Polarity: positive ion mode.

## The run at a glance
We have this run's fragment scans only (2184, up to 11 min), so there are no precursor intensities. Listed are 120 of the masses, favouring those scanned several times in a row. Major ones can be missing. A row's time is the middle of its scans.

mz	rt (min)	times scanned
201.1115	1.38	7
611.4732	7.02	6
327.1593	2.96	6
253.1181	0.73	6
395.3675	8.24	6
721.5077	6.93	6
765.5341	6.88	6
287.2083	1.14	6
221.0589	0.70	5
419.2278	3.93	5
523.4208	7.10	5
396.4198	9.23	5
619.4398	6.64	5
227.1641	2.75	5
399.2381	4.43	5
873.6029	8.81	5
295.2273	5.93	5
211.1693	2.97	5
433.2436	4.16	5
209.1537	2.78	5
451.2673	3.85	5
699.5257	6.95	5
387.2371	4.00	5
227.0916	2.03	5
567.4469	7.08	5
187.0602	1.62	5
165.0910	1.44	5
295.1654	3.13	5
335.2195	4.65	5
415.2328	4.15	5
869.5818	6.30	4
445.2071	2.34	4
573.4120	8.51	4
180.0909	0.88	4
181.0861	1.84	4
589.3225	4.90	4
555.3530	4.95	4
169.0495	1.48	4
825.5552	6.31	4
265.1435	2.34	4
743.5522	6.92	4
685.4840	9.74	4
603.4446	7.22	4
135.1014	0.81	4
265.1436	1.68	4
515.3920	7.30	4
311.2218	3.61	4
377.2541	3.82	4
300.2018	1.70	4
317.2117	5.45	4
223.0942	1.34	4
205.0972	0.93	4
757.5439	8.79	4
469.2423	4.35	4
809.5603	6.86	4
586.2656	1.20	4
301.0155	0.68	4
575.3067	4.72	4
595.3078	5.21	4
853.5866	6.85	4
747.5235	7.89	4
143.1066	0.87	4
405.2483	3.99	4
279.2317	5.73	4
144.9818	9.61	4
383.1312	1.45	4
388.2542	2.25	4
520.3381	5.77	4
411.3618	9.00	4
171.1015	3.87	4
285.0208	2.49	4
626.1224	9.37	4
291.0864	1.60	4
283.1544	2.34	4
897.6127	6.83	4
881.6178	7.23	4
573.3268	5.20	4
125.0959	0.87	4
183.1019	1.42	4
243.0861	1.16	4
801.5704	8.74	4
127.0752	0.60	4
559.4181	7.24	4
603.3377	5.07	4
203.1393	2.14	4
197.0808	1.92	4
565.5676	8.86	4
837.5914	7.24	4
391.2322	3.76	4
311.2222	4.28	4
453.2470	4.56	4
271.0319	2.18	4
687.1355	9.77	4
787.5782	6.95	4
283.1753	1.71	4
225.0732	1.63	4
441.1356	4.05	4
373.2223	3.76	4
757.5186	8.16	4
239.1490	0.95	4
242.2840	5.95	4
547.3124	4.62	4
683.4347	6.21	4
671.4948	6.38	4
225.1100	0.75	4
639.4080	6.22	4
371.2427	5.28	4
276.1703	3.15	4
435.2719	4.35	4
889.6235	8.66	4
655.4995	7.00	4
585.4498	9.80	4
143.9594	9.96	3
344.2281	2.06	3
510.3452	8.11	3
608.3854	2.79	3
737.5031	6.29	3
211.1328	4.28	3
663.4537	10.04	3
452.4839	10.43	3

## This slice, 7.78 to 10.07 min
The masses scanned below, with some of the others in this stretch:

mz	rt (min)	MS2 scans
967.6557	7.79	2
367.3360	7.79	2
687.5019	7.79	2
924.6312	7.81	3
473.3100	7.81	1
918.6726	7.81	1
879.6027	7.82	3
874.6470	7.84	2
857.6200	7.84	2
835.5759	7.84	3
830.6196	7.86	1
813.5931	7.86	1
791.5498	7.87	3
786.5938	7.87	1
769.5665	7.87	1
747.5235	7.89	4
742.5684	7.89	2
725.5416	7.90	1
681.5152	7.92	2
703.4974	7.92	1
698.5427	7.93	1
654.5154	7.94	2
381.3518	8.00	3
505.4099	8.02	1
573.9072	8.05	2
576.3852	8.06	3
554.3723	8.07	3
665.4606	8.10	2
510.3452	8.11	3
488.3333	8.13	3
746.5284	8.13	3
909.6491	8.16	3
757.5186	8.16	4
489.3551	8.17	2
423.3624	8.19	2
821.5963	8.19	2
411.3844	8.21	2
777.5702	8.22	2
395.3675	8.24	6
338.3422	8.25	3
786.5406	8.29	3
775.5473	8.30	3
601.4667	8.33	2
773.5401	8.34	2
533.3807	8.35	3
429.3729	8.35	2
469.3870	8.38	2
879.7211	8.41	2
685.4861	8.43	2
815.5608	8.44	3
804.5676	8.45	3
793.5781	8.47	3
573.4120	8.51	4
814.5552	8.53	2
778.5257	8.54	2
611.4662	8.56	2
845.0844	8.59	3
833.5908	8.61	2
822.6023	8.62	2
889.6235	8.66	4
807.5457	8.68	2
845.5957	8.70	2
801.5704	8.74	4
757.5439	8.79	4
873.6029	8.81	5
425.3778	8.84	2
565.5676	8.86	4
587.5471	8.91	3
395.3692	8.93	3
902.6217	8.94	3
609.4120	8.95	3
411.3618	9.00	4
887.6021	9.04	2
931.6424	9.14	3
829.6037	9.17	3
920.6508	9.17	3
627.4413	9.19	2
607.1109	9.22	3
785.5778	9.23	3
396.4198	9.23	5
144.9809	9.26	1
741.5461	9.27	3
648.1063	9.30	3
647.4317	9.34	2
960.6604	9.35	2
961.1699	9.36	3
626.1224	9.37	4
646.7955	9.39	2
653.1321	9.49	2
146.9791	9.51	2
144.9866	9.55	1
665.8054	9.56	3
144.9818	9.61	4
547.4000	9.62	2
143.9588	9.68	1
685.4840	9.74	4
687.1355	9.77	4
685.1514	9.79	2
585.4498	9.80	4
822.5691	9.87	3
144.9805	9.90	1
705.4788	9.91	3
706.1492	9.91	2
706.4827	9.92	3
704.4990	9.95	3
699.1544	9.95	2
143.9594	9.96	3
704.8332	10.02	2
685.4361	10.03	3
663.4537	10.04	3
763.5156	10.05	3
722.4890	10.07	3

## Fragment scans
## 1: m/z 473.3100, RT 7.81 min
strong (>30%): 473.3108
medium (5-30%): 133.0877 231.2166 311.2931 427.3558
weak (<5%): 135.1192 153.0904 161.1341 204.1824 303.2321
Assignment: No annotation.

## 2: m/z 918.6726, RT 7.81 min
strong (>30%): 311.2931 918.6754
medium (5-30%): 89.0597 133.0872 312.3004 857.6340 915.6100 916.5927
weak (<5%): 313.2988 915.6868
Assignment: Best ion formula, uncertain: C46H96NO16+. Estimated probability 0.58.
Peak formulas, by exact mass: m/z 89.0597 C4H9O2+ | m/z 311.2931 C20H39O2+ | m/z 918.6754 C46H96NO16+ (precursor)
Candidates for C46H92O16 [M+NH4]+, with the chance of each: CCCCCCCCCCCCCCCCCC(=O)OCCOCCOCCOCCOCCOCCOCCOCCOCCOCCOCCOCCOCCOCCO: 36% | none of these: 64%

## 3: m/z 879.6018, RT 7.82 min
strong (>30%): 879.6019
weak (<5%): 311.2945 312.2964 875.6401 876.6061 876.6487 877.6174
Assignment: Best ion formula, uncertain: C44H88NaO15+. Another ion of the same compound would help confirm this.

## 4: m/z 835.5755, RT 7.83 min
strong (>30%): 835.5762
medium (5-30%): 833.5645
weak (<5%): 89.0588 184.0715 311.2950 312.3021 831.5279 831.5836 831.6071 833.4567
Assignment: Best ion formula, uncertain: C42H84NaO14+. Another ion of the same compound would help confirm this.

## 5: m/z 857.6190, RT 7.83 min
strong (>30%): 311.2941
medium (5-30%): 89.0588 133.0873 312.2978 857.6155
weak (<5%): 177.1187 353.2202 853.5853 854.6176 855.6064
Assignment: Best ion formula, uncertain: C44H89O15+. A better scan would help confirm this. Estimated probability 0.72.
Peak formulas, by exact mass: m/z 89.0588 C4H9O2+ | m/z 311.2941 C20H39O2+ | m/z 857.6155 C44H89O15+ (precursor)
Candidates for C44H88O15 [M+H]+, with the chance of each: CCCCCCCCCCCCCCCCCC(=O)OCCOCCOCCOCCOCCOCCOCCOCCOCCOCCOCCOCCOCCO (in silico): 12% | none of these: 88%

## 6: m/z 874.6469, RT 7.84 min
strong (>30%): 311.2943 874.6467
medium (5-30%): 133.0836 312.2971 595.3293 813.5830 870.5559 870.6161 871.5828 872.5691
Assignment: Ion C44H92NO15+, likely [M+NH4]+ of C44H88O15; structure open. A better scan would help confirm this. Estimated probability 0.83.
Peak formulas, by exact mass: m/z 311.2943 C20H39O2+ | m/z 874.6467 C44H92NO15+ (precursor)
Candidates for C44H88O15 [M+NH4]+, with the chance of each: CCCCCCCCCCCCCCCCCC(=O)OCCOCCOCCOCCOCCOCCOCCOCCOCCOCCOCCOCCOCCO (in silico): 17% | none of these: 83%

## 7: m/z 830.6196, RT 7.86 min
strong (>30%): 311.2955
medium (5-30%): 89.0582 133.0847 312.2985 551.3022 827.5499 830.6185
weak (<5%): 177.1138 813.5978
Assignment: Best ion formula, uncertain: C42H88NO14+. A better scan would help confirm this.

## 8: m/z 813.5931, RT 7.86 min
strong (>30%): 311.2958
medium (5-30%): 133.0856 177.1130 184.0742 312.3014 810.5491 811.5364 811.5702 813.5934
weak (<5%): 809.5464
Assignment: Best ion formula, uncertain: C42H85O14+. A better scan would help confirm this.

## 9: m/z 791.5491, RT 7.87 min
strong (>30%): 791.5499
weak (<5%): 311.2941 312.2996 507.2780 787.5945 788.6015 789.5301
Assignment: The ion is C40H80NaO13+. Another ion of the same compound would help confirm this.

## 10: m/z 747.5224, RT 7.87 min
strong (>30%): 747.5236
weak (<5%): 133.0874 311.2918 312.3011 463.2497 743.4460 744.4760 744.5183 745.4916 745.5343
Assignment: Best ion formula, uncertain: C38H76NaO12+. A better scan would help confirm this.

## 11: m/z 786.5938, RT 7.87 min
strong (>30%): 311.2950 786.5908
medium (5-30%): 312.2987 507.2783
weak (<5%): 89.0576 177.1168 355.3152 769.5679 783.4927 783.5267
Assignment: Best ion formula, uncertain: C40H84NO13+. Another ion of the same compound would help confirm this. Estimated probability 0.88.
Peak formulas, by exact mass: m/z 311.2950 C20H39O2+ | m/z 769.5679 C40H81O13+ (loss of NH3) | m/z 786.5908 C40H84NO13+ (precursor)

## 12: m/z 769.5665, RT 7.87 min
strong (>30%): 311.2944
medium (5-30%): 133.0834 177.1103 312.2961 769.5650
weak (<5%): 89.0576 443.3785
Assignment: Ion C40H81O13+, likely [M+H]+ of C40H80O13; structure open. A better scan would help confirm this. Estimated probability 0.81.
Peak formulas, by exact mass: m/z 311.2944 C20H39O2+ | m/z 769.5650 C40H81O13+ (precursor)
Candidates for C40H80O13 [M+H]+, with the chance of each: CCCCCCCCCCCCCCCCCC(=O)OCCOCCOCCOCCOCCOCCOCCOCCOCCOCCOCCO: 38% | none of these: 62%

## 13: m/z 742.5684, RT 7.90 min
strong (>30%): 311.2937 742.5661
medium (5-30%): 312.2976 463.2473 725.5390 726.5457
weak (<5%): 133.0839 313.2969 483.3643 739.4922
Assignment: Best ion formula, uncertain: C38H80NO12+. Another ion of the same compound would help confirm this. Estimated probability 0.74.
Peak formulas, by exact mass: m/z 311.2937 C20H39O2+ | m/z 725.5390 C38H77O12+ (loss of NH3) | m/z 742.5661 C38H80NO12+ (precursor)

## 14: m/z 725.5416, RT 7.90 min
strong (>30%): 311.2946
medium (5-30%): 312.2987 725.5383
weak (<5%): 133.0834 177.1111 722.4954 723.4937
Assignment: Best ion formula, uncertain: C38H77O12+. Another ion of the same compound would help confirm this. Estimated probability 0.75.
Peak formulas, by exact mass: m/z 311.2946 C20H39O2+ | m/z 725.5383 C38H77O12+ (precursor)

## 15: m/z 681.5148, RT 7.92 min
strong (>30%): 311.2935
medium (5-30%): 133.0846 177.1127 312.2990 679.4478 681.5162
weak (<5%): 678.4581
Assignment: Ion C36H73O11+, likely [M+H]+ of C36H72O11; structure open. A better scan would help confirm this. Estimated probability 0.77.
Peak formulas, by exact mass: m/z 177.1127 C8H17O4+ | m/z 311.2935 C20H39O2+ | m/z 681.5162 C36H73O11+ (precursor)
Candidates for C36H72O11 [M+H]+, with the chance of each: CCCCCCCCCCCCCCCCCC(=O)OCCOCCOCCOCCOCCOCCOCCOCCOCCO: 28% | none of these: 72%

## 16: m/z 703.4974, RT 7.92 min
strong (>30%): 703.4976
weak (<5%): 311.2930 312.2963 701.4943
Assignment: Elutes with scan 15, and the two masses fit one molecule, C36H72O11, as [M+H]+ there and [M+Na]+ here. So this ion is probably C36H72NaO11+.

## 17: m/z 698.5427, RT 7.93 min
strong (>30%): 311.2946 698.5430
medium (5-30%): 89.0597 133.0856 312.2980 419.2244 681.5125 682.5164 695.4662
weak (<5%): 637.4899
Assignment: Elutes with scan 15, and together they fit one molecule, C36H72O11, as [M+H]+ there and [M+NH4]+ here. [M+NH4]+ of C36H72O11; a weak lead is CCCCCCCCCCCCCCCCCC(=O)OCCOCCOCCOCCOCCOCCOCCOCCOCCO or something close to it. Estimated probability 0.68.
Peak formulas, by exact mass: m/z 89.0597 C4H9O2+ | m/z 133.0856 C6H13O3+ | m/z 311.2946 C20H39O2+ | m/z 681.5125 C36H73O11+ (loss of NH3) | m/z 698.5430 C36H76NO11+ (precursor)

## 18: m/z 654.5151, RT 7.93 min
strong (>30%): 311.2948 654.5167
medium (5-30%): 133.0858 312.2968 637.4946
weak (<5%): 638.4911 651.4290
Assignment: Best ion formula, uncertain: C34H72NO10+. Another ion of the same compound would help confirm this. Estimated probability 0.72.
Peak formulas, by exact mass: m/z 311.2948 C20H39O2+ | m/z 654.5167 C34H72NO10+ (precursor)

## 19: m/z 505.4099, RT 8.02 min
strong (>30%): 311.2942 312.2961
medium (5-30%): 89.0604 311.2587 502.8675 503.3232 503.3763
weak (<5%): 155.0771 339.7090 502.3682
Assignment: Best ion formula, uncertain: C28H57O7+. Estimated probability 0.61.
Peak formulas, by exact mass: m/z 311.2942 C20H39O2+

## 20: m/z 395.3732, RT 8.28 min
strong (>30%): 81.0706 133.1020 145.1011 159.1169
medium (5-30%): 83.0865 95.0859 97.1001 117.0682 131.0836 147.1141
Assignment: Small ions: 159.1169 C12H15+, 145.1011 C11H13+, 95.0859 C7H11+.

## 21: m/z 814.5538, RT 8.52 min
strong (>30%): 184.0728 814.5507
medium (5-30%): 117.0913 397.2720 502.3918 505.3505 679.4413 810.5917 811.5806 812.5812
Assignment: Small ions: 117.0913 C6H13O2+.

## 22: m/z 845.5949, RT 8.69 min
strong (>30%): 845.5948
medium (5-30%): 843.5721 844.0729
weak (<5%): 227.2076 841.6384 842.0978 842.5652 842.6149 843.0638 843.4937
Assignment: Best ion formula, uncertain: C44H86NaO13+. A better scan would help confirm this.

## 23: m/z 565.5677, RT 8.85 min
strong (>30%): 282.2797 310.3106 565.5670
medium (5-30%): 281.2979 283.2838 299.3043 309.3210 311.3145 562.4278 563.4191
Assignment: Likely N-[2-(hexadecanoylamino)ethyl]octadecanamide, CCCCCCCCCCCCCCCCCC(=O)NCCNC(=O)CCCCCCCCCCCCCCC or a close isomer (C36H72N2O2, [M+H]+). A better scan would help confirm this. Estimated probability 0.74.
Peak formulas, by exact mass: m/z 282.2797 C18H36NO+ | m/z 310.3106 C20H40NO+ | m/z 565.5670 C36H73N2O2+ (precursor)

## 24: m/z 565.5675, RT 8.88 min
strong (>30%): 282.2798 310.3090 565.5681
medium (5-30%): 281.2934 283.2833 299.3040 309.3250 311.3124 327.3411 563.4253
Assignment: The ion is C36H73N2O2+. A better scan would help confirm this.

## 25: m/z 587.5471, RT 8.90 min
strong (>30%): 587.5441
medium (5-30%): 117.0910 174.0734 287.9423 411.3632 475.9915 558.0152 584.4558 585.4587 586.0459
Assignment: Small ions: 117.0910 C6H13O2+.

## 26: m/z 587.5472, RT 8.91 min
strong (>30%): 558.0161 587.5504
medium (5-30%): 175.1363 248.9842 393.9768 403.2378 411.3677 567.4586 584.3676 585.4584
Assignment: Best ion formula, uncertain: C36H72N2NaO2+. Another ion of the same compound would help confirm this.

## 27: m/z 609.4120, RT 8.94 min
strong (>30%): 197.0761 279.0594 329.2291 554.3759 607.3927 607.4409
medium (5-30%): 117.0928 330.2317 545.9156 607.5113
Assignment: Unknown.

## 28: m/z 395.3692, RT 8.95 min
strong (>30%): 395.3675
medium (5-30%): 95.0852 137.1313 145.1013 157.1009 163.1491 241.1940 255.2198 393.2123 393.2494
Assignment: Small ions: 157.1009 C12H13+, 145.1013 C11H13+, 95.0852 C7H11+.

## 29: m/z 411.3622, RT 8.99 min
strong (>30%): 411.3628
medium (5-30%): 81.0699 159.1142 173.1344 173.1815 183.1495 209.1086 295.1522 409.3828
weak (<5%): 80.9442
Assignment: Best ion formula, uncertain: C29H47O+. A better scan would help confirm this.

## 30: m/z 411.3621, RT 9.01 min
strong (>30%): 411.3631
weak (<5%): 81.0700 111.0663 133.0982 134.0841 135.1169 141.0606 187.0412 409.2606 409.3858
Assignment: Best ion formula, uncertain: C29H47O+.

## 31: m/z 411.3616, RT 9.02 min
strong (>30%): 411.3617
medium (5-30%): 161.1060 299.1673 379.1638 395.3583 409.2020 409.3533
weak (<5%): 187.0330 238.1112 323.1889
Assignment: Best ion formula, uncertain: C29H47O+. A better scan would help confirm this.

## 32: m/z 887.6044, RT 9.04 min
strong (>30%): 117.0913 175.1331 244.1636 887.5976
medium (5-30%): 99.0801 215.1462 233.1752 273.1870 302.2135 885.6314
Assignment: Small ions: 117.0913 C6H13O2+, 99.0801 C6H11O+.

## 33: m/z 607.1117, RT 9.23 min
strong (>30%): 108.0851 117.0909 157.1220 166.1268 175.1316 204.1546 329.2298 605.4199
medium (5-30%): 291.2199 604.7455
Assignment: Small ions: 157.1220 C9H17O2+, 117.0909 C6H13O2+.

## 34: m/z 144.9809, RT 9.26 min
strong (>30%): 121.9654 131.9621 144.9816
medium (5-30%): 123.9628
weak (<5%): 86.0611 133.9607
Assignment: Likely inorganic or metal-containing ion. Estimated probability 0.80.

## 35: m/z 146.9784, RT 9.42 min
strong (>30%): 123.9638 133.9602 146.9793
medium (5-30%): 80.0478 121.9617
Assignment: Likely inorganic or metal-containing ion. Estimated probability 0.80.

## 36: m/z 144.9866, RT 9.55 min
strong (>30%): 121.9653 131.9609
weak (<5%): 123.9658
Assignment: Likely inorganic or metal-containing ion. Estimated probability 0.80.

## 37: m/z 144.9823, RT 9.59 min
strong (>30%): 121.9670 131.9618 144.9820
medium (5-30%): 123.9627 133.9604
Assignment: Likely inorganic or metal-containing ion. Estimated probability 0.80.

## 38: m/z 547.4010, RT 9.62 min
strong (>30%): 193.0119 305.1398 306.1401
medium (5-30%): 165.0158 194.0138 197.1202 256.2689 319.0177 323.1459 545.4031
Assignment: The ion is C33H55O6+. A better scan would help confirm this.

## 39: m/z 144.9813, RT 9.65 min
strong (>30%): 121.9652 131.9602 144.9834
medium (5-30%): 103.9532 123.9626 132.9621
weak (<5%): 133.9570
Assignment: Likely inorganic or metal-containing ion. Estimated probability 0.80.

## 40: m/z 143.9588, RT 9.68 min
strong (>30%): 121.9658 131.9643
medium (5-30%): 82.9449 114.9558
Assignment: Likely inorganic or metal-containing ion. Estimated probability 0.80.

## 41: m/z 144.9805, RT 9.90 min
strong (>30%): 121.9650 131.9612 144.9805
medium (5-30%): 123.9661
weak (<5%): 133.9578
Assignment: Likely inorganic or metal-containing ion. Estimated probability 0.80.

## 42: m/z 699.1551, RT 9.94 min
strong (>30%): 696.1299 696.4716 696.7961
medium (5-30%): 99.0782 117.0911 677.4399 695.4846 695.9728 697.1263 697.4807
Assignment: Small ions: 117.0911 C6H13O2+.

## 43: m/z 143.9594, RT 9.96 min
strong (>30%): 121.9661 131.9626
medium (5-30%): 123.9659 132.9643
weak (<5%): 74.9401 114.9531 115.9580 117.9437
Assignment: Likely inorganic or metal-containing ion. Estimated probability 0.80.

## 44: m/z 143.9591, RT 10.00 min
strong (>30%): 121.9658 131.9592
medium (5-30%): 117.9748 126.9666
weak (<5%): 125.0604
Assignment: Likely inorganic or metal-containing ion. A better scan would help confirm this. Estimated probability 0.78.

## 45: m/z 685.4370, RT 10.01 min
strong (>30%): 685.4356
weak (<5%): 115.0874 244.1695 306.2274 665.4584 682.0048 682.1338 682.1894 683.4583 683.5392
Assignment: The ion is C42H63NaO4P+. Another ion of the same compound would help confirm this.

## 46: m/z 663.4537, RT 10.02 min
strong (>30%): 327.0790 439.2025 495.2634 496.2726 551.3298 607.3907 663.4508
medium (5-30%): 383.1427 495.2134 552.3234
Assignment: The ion is C42H64O4P+.

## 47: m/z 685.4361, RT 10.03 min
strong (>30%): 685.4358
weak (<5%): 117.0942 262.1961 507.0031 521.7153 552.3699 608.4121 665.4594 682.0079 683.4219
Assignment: The ion is C42H63NaO4P+. Another ion of the same compound would help confirm this.

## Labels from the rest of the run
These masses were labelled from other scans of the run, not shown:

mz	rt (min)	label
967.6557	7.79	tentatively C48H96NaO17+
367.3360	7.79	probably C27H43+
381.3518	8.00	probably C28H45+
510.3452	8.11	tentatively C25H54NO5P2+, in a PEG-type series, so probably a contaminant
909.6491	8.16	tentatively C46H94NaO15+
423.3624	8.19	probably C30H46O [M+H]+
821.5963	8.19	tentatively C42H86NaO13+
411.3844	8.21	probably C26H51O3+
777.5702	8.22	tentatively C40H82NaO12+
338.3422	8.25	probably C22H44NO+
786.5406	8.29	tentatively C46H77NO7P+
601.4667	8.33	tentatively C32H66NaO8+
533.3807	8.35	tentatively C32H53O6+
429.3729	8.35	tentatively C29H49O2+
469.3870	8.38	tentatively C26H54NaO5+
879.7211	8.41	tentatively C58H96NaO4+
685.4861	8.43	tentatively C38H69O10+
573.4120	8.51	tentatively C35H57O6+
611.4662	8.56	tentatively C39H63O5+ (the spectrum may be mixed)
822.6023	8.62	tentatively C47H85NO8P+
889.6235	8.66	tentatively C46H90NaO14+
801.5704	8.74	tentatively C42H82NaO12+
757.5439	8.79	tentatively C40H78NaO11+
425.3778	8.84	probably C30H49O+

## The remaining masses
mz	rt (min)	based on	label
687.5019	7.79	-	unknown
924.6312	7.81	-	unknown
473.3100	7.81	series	likely an ethoxylated polymer, in a series with steps of C2H4O
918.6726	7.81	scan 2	tentatively C46H96NO16+
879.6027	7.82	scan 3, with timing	probably [M+Na]+ of the molecule that gives 874.6470 (C44H88O15)
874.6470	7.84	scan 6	probably C44H88O15 [M+NH4]+
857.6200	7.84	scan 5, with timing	probably [M+H]+ of the molecule that gives 874.6470 (C44H88O15)
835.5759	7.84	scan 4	tentatively C42H84NaO14+
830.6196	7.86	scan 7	tentatively C42H88NO14+
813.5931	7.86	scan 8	tentatively C42H85O14+
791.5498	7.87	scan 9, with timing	probably [M+Na]+ of the molecule that gives 769.5665 (C40H80O13)
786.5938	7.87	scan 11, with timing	probably [M+NH4]+ of the molecule that gives 769.5665 (C40H80O13)
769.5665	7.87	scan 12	probably C40H80O13 [M+H]+
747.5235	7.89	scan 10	tentatively C38H76NaO12+
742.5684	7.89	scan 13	tentatively C38H80NO12+
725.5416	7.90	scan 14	tentatively C38H77O12+
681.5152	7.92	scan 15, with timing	probably [M+H]+ of the molecule that gives 698.5427 (C36H72O11), usually a lab contaminant
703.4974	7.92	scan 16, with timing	probably [M+Na]+ of the molecule that gives 698.5427 (C36H72O11), usually a lab contaminant
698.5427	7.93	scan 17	tentatively CCCCCCCCCCCCCCCCCC(=O)OCCOCCOCCOCCOCCOCCOCCOCCOCCO or an isomer, C36H72O11 [M+NH4]+, usually a lab contaminant
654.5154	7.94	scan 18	tentatively C34H72NO10+
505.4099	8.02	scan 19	tentatively C28H57O7+
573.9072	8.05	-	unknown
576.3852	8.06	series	likely an ethoxylated polymer, in a series with steps of C2H4O
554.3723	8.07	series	likely an ethoxylated polymer, in a series with steps of C2H4O
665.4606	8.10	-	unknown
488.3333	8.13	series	likely an ethoxylated polymer, in a series with steps of C2H4O
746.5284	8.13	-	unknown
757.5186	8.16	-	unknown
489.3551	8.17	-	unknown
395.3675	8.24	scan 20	unknown
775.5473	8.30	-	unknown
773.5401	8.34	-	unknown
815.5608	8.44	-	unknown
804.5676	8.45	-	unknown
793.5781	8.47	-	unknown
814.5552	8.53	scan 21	unknown
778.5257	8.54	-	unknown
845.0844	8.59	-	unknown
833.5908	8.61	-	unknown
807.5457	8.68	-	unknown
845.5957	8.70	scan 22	tentatively C44H86NaO13+
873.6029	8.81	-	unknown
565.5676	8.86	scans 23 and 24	likely N-[2-(hexadecanoylamino)ethyl]octadecanamide or an isomer, C36H72N2O2 [M+H]+, usually a lab contaminant
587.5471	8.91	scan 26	tentatively C36H72N2NaO2+
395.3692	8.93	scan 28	unknown
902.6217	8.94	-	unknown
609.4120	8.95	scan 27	unknown
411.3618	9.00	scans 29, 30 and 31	tentatively C29H47O+
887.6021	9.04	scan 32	unknown
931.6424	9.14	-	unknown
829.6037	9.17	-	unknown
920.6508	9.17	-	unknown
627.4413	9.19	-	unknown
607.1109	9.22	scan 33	unknown
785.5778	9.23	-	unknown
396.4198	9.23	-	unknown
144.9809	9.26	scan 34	probably an inorganic or metal-containing ion
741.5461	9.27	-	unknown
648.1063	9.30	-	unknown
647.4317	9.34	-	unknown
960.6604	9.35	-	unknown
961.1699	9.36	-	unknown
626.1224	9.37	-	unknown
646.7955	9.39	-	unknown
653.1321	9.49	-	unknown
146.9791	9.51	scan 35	probably an inorganic or metal-containing ion
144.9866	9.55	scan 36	probably an inorganic or metal-containing ion
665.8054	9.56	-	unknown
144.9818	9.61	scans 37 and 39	probably an inorganic or metal-containing ion
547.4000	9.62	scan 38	probably C33H55O6+
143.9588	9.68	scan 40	probably an inorganic or metal-containing ion
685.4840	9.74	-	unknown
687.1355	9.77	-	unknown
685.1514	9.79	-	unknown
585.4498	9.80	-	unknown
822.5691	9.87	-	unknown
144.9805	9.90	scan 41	probably an inorganic or metal-containing ion
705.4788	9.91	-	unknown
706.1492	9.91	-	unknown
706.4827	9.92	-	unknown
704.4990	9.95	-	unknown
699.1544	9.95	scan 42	unknown
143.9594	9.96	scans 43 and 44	probably an inorganic or metal-containing ion
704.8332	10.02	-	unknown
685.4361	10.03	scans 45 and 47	probably C42H63NaO4P+
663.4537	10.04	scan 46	probably C42H64O4P+
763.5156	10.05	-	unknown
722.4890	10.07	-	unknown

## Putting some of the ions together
- At 7.84 min, 3 masses probably come from one molecule, C44H88O15: 874.6470 [M+NH4]+, 857.6200 [M+H]+ and 879.6027 [M+Na]+.
- At 7.87 min, 3 masses probably come from one molecule, C40H80O13: 769.5665 [M+H]+, 791.5498 [M+Na]+ and 786.5938 [M+NH4]+.
- At 7.93 min, 3 masses probably come from one molecule, tentatively CCCCCCCCCCCCCCCCCC(=O)OCCOCCOCCOCCOCCOCCOCCOCCOCCO or an isomer (C36H72O11), usually a lab contaminant: 698.5427 [M+NH4]+, 681.5152 [M+H]+ and 703.4974 [M+Na]+.